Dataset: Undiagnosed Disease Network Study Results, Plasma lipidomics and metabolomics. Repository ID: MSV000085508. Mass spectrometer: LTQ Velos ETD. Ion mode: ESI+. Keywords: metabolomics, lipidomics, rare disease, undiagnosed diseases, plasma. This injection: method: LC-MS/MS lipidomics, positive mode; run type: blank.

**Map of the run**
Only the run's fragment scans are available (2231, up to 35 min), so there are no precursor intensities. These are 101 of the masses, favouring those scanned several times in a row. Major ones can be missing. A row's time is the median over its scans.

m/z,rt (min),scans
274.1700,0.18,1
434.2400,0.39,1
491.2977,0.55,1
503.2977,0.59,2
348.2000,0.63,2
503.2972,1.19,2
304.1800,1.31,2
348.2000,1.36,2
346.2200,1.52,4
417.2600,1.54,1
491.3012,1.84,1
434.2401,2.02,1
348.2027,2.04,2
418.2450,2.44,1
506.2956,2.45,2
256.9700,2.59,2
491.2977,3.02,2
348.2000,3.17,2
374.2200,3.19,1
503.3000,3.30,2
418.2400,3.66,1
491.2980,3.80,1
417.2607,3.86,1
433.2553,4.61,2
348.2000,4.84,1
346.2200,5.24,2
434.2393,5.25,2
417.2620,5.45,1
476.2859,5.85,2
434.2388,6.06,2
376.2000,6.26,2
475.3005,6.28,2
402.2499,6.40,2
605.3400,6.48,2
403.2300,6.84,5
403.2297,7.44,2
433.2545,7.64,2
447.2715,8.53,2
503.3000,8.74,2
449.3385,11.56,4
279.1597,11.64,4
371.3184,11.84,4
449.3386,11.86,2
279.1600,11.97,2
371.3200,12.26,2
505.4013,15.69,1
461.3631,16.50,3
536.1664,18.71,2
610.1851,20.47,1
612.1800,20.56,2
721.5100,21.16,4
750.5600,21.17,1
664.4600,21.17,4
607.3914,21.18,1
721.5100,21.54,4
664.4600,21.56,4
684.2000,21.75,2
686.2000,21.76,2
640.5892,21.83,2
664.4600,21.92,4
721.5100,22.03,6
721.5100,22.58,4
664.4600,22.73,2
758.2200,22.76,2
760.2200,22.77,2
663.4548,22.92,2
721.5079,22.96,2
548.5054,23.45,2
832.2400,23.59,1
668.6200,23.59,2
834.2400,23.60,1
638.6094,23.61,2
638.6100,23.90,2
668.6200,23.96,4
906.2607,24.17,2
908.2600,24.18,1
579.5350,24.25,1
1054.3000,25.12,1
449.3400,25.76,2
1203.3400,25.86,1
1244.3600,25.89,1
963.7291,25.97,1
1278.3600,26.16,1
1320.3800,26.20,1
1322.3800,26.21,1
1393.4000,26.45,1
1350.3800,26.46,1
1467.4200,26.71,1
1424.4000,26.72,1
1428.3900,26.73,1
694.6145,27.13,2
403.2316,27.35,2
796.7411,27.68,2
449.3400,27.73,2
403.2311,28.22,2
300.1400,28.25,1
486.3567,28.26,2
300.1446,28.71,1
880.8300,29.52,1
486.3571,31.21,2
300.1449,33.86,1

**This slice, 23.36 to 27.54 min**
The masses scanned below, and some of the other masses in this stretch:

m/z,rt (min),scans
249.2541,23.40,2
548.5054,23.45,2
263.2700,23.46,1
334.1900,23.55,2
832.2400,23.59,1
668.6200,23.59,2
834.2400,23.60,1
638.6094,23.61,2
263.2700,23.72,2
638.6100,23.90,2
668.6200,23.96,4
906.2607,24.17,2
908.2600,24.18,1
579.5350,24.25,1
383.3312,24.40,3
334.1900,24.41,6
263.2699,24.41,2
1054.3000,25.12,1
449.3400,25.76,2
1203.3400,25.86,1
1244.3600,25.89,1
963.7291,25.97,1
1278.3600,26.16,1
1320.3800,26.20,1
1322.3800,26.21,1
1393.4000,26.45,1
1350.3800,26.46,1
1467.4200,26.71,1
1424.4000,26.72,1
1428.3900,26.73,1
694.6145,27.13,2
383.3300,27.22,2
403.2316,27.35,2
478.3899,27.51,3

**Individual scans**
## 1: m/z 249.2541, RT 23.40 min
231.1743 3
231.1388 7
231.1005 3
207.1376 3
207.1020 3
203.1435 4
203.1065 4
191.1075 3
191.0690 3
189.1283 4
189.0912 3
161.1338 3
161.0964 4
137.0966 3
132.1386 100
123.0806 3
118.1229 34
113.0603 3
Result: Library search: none. Formula: undetermined. Low-mass fragments fit 132.1386 C7H18NO+, 118.1229 C6H16NO+.

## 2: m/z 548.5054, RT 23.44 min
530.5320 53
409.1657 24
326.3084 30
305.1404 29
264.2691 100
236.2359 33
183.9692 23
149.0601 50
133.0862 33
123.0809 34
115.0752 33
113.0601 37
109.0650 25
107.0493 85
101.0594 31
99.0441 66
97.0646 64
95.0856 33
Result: Ion formula C35H66NO3+; adduct and structure open. (p = 0.97). Class: Fatty Acyls. A better scan would help confirm this.
Fragment ions: 95.0856 = C7H11+ | 97.0646 = C6H9O+ | 99.0441 = C5H7O2+ | 101.0594 = C5H9O2+ | 107.0493 = C7H7O+ | 109.0650 = C7H9O+ | 113.0601 = C6H9O2+ | 115.0752 = C6H11O2+ | 123.0809 = C8H11O+ | 149.0601 = C9H9O2+ | 264.2691 = C18H34N+

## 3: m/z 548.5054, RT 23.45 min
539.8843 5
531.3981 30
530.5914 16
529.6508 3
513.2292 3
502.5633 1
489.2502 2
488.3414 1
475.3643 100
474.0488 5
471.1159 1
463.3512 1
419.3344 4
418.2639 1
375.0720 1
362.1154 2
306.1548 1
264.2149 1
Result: Ion formula C35H66NO3+; adduct and structure open. A better scan would help confirm this. Much of the strong signal is not assigned to this ion.

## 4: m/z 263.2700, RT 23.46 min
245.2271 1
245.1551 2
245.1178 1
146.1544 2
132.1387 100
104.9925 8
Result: Ion formula probably C14H35N2O2+. (p = 0.74).
Fragment ions: 132.1387 = C7H18NO+

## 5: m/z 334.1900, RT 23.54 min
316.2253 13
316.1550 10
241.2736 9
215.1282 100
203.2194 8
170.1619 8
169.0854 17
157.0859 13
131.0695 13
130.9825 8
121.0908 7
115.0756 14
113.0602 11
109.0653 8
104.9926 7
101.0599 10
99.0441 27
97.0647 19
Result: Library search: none. Formula: undetermined. Low-mass fragments fit 157.0859 C8H13O3+, 115.0756 C6H11O2+, 113.0602 C6H9O2+, 109.0653 C7H9O+, 101.0599 C5H9O2+, 99.0441 C5H7O2+, 97.0647 C6H9O+.

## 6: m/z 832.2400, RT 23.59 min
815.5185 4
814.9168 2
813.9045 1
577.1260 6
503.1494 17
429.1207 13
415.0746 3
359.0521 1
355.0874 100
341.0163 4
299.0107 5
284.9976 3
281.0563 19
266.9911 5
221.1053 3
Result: Reads as siloxane background ion. A better scan would help confirm this. (p = 0.93)

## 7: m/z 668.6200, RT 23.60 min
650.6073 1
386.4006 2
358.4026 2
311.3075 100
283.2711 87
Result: Ion formula probably C41H82NO5+. Much of the strong signal is not assigned to this ion.

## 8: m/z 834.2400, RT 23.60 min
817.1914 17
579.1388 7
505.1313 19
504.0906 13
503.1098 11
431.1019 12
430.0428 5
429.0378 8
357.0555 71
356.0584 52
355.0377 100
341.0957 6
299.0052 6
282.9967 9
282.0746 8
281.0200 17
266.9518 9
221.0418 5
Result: Reads as siloxane background ion. A better scan would help confirm this. (p = 0.93)

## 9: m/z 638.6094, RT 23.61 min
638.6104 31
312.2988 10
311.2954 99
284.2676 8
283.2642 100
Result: Ion formula probably C40H80NO4+. (p = 0.85).
Fragment ions: 283.2642 = C18H35O2+ | 311.2954 = C20H39O2+ | 638.6104 = C40H80NO4+ precursor

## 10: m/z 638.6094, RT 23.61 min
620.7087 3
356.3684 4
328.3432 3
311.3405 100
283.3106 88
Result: Ion formula probably C40H80NO4+. Much of the strong signal is not assigned to this ion.

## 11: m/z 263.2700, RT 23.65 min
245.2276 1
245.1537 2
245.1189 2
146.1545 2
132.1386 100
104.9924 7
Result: Ion formula probably C14H35N2O2+. (p = 0.74).
Fragment ions: 132.1386 = C7H18NO+

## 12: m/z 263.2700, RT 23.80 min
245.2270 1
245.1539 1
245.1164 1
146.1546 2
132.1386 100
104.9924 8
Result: Ion formula probably C14H35N2O2+. (p = 0.74).
Fragment ions: 132.1386 = C7H18NO+

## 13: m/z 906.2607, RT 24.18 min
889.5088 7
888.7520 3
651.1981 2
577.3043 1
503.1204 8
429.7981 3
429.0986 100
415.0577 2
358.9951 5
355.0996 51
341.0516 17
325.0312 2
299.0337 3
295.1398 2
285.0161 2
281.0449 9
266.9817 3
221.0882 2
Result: Reads as siloxane background ion. A better scan would help confirm this. (p = 0.93)

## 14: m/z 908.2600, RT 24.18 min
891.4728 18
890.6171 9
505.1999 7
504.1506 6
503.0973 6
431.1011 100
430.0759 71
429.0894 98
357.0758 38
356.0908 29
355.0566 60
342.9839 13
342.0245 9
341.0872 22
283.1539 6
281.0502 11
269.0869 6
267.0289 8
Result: Reads as siloxane background ion. A better scan would help confirm this. (p = 0.93)

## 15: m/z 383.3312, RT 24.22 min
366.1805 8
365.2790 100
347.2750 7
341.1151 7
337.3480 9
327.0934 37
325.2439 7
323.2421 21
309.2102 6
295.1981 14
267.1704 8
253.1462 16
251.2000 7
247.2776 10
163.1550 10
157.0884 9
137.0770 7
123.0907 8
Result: Ion formula probably C27H43O+. A better scan would help confirm this.

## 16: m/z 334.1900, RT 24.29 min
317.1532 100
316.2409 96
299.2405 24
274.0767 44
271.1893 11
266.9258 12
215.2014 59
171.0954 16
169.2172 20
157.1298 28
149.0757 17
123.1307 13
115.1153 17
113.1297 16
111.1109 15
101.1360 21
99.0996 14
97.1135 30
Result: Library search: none. Formula: undetermined.

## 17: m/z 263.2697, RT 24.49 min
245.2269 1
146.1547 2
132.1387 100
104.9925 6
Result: Ion formula probably C14H35N2O2+. (p = 0.74).
Fragment ions: 132.1387 = C7H18NO+

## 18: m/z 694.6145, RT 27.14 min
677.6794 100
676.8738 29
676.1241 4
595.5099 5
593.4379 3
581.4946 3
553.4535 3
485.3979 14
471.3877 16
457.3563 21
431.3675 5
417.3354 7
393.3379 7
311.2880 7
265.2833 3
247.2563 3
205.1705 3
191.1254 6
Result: Ion formula C46H80NO3+; adduct and structure open. A better scan would help confirm this. Much of the strong signal is not assigned to this ion.

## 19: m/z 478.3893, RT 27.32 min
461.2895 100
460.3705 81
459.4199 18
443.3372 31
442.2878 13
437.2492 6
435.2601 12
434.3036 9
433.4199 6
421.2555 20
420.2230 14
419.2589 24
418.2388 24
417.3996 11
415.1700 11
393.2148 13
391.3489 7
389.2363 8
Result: Ion formula probably C29H52NO4+. A better scan would help confirm this.

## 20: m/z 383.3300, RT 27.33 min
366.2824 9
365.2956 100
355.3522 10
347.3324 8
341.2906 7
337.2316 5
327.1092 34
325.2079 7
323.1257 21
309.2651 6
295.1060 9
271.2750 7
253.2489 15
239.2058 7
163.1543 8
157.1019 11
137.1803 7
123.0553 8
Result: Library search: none. Formula: undetermined. Low-mass fragments fit 157.1019 C12H13+, 123.0553 C6H7N2O+.

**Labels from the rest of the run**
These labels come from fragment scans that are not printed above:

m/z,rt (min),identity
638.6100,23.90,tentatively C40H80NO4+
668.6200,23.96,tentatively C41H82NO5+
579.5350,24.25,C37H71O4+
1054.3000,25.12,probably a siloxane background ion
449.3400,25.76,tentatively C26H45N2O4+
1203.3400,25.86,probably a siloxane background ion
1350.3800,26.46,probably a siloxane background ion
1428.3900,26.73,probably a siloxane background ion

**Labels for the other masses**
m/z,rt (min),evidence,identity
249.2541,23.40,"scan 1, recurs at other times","unknown (perhaps background, or a peak's tail)"
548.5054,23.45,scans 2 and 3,probably C35H66NO3+
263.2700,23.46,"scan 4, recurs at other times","tentatively C14H35N2O2+ (perhaps background, or a peak's tail)"
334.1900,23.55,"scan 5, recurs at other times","unknown (perhaps background, or a peak's tail)"
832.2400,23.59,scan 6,probably a siloxane background ion
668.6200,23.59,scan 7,tentatively C41H82NO5+ (the spectrum may be mixed)
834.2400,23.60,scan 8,probably a siloxane background ion
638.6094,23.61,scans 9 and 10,tentatively C40H80NO4+
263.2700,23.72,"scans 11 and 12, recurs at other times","tentatively C14H35N2O2+ (perhaps background, or a peak's tail)"
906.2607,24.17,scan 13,probably a siloxane background ion
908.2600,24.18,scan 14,probably a siloxane background ion
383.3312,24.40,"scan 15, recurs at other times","tentatively C27H43O+ (perhaps background, or a peak's tail)"
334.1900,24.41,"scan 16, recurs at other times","unknown (perhaps background, or a peak's tail)"
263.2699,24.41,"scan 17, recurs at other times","tentatively C14H35N2O2+ (perhaps background, or a peak's tail)"
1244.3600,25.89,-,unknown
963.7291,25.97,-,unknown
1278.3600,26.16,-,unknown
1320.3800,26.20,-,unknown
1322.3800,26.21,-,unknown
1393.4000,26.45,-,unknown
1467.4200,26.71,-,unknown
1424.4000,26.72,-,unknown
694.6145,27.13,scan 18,probably C46H80NO3+ (the spectrum may be mixed)
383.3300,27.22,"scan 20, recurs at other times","unknown (perhaps background, or a peak's tail)"
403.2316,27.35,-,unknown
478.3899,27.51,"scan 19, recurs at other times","tentatively C29H52NO4+ (perhaps background, or a peak's tail)"